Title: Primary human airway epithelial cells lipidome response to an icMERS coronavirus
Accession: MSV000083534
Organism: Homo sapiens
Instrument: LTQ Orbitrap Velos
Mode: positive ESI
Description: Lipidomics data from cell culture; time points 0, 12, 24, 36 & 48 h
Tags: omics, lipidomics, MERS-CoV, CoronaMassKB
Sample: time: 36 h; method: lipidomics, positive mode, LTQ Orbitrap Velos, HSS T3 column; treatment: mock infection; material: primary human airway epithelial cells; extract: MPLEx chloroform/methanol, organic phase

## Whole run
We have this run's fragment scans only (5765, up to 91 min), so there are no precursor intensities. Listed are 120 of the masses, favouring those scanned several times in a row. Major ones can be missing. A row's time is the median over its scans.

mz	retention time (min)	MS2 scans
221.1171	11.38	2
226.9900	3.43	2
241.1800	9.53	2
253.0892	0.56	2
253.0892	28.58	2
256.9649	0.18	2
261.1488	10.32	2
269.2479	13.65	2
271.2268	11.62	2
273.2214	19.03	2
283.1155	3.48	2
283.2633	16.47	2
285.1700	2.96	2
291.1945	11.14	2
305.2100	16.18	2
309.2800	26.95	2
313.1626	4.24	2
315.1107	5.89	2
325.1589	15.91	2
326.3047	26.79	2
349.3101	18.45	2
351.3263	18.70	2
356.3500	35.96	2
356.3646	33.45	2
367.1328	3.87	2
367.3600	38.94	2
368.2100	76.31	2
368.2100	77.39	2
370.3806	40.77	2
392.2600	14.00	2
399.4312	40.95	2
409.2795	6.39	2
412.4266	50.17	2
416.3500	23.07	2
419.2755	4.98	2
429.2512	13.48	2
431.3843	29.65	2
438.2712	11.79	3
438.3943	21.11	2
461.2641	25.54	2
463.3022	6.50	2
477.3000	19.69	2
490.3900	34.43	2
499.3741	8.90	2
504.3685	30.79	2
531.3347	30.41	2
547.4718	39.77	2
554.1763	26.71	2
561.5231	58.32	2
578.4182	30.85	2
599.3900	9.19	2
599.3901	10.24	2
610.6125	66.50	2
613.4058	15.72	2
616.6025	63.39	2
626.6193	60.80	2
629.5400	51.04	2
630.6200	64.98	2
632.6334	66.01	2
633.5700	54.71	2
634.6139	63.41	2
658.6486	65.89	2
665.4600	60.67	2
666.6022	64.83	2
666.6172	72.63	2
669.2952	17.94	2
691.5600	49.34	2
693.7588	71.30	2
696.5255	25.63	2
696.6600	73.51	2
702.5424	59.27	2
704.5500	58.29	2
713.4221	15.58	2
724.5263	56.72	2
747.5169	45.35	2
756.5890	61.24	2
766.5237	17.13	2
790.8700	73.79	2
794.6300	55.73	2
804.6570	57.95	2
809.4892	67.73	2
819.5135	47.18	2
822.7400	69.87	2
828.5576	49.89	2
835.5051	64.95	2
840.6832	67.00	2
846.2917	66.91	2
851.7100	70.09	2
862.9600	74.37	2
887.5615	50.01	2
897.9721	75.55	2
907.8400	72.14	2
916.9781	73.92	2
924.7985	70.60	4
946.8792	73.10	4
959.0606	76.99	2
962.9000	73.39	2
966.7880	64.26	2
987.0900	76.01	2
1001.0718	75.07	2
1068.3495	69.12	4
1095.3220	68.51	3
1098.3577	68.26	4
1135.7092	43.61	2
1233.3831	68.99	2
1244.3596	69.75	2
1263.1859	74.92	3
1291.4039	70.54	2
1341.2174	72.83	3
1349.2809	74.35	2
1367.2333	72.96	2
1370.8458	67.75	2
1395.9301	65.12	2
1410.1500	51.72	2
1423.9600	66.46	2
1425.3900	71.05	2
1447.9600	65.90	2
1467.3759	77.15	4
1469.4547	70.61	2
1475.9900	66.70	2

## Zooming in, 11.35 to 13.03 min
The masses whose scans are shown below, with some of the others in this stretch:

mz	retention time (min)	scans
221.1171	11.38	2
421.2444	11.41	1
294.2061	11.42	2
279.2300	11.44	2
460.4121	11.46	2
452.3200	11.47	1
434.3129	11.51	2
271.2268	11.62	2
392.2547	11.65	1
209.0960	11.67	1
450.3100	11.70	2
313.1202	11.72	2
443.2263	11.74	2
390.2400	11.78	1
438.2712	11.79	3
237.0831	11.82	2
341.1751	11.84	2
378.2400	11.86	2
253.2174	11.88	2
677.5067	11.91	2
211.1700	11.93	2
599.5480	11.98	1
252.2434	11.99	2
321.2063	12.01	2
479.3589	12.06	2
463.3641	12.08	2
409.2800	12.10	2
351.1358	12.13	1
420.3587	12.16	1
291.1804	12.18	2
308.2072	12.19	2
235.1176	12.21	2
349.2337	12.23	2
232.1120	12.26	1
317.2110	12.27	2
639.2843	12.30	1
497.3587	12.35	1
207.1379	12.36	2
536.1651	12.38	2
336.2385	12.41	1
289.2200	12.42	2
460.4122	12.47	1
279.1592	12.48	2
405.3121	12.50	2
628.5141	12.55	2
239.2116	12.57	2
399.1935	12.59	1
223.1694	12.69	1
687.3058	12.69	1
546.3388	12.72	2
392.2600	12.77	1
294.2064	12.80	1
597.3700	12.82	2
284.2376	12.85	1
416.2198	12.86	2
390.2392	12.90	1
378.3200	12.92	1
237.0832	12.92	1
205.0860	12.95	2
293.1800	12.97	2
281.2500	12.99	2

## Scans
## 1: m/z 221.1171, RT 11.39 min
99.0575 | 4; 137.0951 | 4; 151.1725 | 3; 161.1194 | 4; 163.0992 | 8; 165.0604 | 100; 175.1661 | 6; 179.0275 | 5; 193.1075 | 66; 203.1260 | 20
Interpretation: Composition C13H17O3+; not identified further. A better scan would help confirm this. Some main peaks are unassigned, so the spectrum may be mixed.

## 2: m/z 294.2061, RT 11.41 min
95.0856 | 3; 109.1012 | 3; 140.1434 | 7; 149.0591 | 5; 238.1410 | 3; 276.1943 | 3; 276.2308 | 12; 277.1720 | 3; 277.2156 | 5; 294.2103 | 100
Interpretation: Losses from the precursor: H2O to 276.1943. Small ions: 140.1434 C9H18N+, 109.1012 C8H13+, 95.0856 C7H11+.

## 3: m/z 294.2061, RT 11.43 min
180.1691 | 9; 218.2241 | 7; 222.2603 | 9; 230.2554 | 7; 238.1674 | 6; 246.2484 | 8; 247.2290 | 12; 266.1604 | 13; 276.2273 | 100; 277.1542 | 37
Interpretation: Tentative composition C17H28NO3+. Some main peaks are unassigned, so the spectrum may be mixed.

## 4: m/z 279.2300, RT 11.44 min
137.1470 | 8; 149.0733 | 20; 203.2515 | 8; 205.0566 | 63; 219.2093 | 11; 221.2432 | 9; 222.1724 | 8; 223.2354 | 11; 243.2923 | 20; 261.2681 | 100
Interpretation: Composition C18H31O2+; not identified further. A better scan would help confirm this. Some main peaks are unassigned, so the spectrum may be mixed.

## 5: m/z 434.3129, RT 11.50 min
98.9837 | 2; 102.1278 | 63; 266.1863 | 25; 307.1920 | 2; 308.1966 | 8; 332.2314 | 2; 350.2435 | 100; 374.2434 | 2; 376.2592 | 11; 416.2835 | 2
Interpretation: Tentative composition C22H44NO7+. This ion alone may not settle the call. (p = 0.61).
Fragment ions: 350.2435: C21H34O4+• | 102.1278: C6H16N+

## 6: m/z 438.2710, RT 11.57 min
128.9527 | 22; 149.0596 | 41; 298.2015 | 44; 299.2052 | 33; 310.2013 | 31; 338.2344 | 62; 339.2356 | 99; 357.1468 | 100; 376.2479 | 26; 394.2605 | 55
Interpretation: Unknown.

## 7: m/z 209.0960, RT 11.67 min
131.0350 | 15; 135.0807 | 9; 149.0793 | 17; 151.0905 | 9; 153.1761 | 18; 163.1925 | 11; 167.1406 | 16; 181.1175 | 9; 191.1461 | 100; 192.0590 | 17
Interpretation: Tentative composition C15H13O+. A better scan would help confirm this. Some main peaks are unassigned, so the spectrum may be mixed.

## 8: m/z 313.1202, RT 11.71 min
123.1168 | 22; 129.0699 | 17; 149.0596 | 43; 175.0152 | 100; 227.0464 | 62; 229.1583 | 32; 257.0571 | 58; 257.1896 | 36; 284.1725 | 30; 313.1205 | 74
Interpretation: Losses from the precursor: C4H8 to 257.0571. Small ions: 129.0699 C10H9+, 123.1168 C9H15+.

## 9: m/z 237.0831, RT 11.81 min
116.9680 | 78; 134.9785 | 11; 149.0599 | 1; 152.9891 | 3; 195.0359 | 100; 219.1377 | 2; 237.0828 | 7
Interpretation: Likely inorganic or metal-containing ion. (p = 0.93)

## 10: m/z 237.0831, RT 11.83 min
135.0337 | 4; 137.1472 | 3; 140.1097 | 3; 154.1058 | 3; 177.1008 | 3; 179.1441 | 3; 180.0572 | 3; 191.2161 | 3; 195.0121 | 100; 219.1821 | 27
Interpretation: Likely inorganic or metal-containing ion. A better scan would help confirm this. (p = 0.91)

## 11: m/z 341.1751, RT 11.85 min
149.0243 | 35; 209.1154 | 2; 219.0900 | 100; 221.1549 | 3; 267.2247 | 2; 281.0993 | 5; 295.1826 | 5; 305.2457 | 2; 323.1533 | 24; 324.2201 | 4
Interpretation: Composition C21H25O4+; not identified further. A better scan would help confirm this. Some main peaks are unassigned, so the spectrum may be mixed.

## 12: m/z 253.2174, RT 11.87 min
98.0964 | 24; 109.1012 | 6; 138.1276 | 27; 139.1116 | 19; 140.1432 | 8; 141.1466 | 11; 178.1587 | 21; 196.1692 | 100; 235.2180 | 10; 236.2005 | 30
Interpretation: Tentative composition C16H29O2+. The call may need more than this one scan.

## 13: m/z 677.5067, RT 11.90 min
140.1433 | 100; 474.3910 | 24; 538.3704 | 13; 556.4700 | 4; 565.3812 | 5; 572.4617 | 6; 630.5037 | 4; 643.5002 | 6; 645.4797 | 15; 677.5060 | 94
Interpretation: Losses from the precursor: CH4O to 645.4797. Small ions: 140.1433 C9H18N+.

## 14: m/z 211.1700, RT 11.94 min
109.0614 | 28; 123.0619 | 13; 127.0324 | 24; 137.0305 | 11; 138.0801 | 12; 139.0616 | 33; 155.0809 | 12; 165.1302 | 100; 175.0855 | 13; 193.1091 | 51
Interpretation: Composition C13H23O2+; not identified further. A better scan would help confirm this. Some main peaks are unassigned, so the spectrum may be mixed.

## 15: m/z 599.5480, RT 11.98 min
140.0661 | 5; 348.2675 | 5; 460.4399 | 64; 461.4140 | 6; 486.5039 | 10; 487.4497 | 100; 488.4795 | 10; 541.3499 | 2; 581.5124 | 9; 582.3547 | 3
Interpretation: Ranked ion formulas (unconfirmed): C39H71N2O2+, score 0.09.

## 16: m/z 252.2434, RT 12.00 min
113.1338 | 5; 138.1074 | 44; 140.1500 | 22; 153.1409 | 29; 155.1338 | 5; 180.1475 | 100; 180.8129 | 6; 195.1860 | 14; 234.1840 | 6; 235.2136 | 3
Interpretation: Composition C15H30N3+; not identified further. A better scan would help confirm this. Some main peaks are unassigned, so the spectrum may be mixed.

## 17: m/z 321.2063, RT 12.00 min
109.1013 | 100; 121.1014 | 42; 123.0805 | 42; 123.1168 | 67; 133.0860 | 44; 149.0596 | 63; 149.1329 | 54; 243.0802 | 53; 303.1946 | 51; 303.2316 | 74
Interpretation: Likely formula C19H28O4 ([M+H]+, ion C19H29O4+). (p = 0.82).
Fragment ions: 303.1946: C19H27O3+ (H2O lost) | 149.1329: C11H17+ | 149.0596: C9H9O2+ | 123.1168: C9H15+ | 123.0805: C8H11O+ | 121.1014: C9H13+ | 109.1013: C8H13+

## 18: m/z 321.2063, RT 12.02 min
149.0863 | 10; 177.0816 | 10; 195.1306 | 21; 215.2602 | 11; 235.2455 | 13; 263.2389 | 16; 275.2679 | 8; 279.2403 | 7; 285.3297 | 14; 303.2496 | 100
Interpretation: Composition C19H29O4+; not identified further. A better scan would help confirm this. Some main peaks are unassigned, so the spectrum may be mixed.

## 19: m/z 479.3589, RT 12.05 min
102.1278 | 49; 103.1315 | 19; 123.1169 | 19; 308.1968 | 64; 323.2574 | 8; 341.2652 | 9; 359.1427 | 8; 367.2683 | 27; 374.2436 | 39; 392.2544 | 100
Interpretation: Ranked ion formulas (unconfirmed): C26H47N4O4+, score 0.08. Small ions: 123.1169 C9H15+, 102.1278 C6H16N+.

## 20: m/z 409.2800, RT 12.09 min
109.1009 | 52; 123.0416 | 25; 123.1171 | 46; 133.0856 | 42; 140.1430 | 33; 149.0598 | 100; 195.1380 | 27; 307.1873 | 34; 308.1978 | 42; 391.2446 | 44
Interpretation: Ranked ion formulas (unconfirmed): C21H37N4O4+, score 0.17. Small ions: 140.1430 C9H18N+, 123.1171 C9H15+, 109.1009 C8H13+.

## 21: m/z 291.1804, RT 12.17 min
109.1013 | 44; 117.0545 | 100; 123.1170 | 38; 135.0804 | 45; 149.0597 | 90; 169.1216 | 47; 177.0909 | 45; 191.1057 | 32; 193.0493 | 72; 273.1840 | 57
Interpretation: Small ions: 123.1170 C9H15+, 117.0545 C5H9O3+, 109.1013 C8H13+.

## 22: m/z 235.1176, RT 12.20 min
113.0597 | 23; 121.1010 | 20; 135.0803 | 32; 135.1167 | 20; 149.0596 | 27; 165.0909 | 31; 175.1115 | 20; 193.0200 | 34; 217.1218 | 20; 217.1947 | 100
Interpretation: No annotation.

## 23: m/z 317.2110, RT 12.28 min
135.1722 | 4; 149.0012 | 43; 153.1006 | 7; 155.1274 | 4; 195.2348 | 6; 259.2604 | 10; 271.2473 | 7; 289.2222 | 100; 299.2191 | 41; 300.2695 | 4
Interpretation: Tentative composition C20H29O3+. Some main peaks are unassigned, so the spectrum may be mixed.

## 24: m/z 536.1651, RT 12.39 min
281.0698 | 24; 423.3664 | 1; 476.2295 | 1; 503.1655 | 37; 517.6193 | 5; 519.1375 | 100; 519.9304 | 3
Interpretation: Likely siloxane background ion. A better scan would help confirm this. (p = 0.93)

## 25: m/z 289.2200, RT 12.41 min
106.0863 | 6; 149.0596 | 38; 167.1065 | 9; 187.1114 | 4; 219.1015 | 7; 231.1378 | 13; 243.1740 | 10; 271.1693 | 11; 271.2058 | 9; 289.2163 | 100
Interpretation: Small ions: 106.0863 C4H12NO2+.

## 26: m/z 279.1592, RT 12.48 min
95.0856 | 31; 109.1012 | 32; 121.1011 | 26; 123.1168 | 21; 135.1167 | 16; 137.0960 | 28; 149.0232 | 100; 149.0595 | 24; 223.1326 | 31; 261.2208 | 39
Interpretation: Likely formula C16H22O4 ([M+H]+, ion C16H23O4+). (p = 0.93). Likely class: Benzene and substituted derivatives.
Fragment ions: 223.1326: C13H19O3+ (C3H4O lost) | 149.0595: C9H9O2+ | 149.0232: C8H5O3+ | 137.0960: C9H13O+ | 135.1167: C10H15+ | 123.1168: C9H15+ | 121.1011: C9H13+ | 109.1012: C8H13+ | 95.0856: C7H11+
Structure candidates for C16H22O4 [M+H]+, most likely first: Dibutyl phthalate, CCCCOC(=O)c1ccccc1C(=O)OCCCC (0.20) | Diisobutyl phthalate, CC(C)COC(=O)c1ccccc1C(=O)OCC(C)C (0.11) | MEHP, CCCCC(CC)COC(=O)c1ccccc1C(=O)O (0.06) | Octyl hydrogen phthalate, CCCCCCCCOC(=O)c1ccccc1C(=O)O (0.04) | other (0.59)

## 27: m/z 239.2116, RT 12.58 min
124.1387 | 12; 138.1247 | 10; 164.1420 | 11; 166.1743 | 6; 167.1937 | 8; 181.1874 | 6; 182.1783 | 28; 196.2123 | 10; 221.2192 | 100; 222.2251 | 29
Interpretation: Composition C14H27N2O+; not identified further. A better scan would help confirm this. Some main peaks are unassigned, so the spectrum may be mixed.

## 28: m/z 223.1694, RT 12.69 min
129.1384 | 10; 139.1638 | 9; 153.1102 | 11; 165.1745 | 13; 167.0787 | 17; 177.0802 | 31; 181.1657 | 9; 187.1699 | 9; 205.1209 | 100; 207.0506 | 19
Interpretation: Tentative composition C14H23O2+. A better scan would help confirm this. Some main peaks are unassigned, so the spectrum may be mixed.

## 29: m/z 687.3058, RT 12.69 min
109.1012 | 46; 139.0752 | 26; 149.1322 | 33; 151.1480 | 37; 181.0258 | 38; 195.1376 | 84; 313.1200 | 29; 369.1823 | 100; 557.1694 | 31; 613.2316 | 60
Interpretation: Ranked ion formulas (unconfirmed): C40H48O8P+, score 0.21. Small ions: 151.1480 C11H19+, 149.1322 C11H17+, 109.1012 C8H13+.

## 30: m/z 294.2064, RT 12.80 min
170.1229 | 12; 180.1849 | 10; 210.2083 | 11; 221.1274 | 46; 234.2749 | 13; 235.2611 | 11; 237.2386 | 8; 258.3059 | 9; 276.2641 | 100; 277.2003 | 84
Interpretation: Tentative composition C17H28NO3+. Some main peaks are unassigned, so the spectrum may be mixed.

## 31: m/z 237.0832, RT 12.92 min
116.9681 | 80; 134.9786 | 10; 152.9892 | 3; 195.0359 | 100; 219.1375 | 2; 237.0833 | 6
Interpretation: Likely inorganic or metal-containing ion. (p = 0.93)

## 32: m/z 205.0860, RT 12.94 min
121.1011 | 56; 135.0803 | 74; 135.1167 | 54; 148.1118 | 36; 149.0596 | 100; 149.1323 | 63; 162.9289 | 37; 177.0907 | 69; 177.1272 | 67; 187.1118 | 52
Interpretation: Tentative composition C12H13O3+.

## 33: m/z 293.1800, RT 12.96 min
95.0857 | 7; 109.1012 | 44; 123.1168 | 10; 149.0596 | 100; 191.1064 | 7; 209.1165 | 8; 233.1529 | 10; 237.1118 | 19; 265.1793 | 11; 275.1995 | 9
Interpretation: Small ions: 123.1168 C9H15+, 109.1012 C8H13+, 95.0857 C7H11+.

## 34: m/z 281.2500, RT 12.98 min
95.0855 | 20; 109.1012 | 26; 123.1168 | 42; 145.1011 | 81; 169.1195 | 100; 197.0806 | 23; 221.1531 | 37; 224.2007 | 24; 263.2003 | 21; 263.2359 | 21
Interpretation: Unassigned.

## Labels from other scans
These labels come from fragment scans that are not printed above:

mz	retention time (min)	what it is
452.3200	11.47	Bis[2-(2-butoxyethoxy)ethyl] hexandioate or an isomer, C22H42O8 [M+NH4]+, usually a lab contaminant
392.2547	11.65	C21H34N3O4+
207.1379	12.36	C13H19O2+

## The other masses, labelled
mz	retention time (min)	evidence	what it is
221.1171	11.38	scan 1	probably C13H17O3+ (the spectrum may be mixed)
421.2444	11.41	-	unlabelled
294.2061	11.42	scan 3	tentatively C17H28NO3+ (the spectrum may be mixed)
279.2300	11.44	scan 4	probably C18H31O2+ (the spectrum may be mixed)
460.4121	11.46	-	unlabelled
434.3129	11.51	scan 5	tentatively C22H44NO7+
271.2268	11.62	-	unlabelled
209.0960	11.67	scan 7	tentatively C15H13O+ (the spectrum may be mixed)
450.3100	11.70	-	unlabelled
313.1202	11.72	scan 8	unlabelled
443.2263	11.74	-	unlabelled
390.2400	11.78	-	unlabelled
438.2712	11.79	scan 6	unlabelled
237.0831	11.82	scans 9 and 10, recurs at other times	probably an inorganic or metal-containing ion (perhaps background, or a peak's tail)
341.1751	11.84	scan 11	probably C21H25O4+ (the spectrum may be mixed)
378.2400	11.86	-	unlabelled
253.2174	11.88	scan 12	tentatively C16H29O2+
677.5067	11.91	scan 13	unlabelled
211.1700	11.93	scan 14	probably C13H23O2+ (the spectrum may be mixed)
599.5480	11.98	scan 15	unlabelled
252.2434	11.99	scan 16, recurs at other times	probably C15H30N3+ (the spectrum may be mixed) (perhaps background, or a peak's tail)
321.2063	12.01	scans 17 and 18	probably C19H28O4 [M+H]+
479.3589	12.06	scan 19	unlabelled
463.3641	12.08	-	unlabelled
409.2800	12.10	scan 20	unlabelled
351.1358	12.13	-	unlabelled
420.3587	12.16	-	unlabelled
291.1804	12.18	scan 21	unlabelled
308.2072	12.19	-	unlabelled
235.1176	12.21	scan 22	unlabelled
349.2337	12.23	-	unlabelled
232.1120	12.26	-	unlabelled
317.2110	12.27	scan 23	tentatively C20H29O3+ (the spectrum may be mixed)
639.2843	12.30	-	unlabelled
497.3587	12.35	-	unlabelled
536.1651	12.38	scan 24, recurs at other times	probably a siloxane background ion (perhaps background, or a peak's tail)
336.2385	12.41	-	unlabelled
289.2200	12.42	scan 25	unlabelled
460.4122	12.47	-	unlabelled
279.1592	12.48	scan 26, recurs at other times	probably C16H22O4 [M+H]+ (perhaps background, or a peak's tail)
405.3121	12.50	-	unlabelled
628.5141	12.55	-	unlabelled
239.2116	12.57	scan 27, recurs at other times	probably C14H27N2O+ (the spectrum may be mixed) (perhaps background, or a peak's tail)
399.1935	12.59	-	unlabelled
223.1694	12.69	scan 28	tentatively C14H23O2+ (the spectrum may be mixed)
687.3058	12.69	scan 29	unlabelled
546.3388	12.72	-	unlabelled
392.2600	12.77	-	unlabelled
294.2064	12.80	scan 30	tentatively C17H28NO3+ (the spectrum may be mixed)
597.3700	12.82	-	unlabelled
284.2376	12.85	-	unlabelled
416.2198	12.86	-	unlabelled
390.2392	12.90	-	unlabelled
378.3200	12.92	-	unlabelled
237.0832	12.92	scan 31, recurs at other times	probably an inorganic or metal-containing ion (perhaps background, or a peak's tail)
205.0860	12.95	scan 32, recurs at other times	tentatively C12H13O3+ (perhaps background, or a peak's tail)
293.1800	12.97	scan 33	unlabelled
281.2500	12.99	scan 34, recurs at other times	unlabelled (perhaps background, or a peak's tail)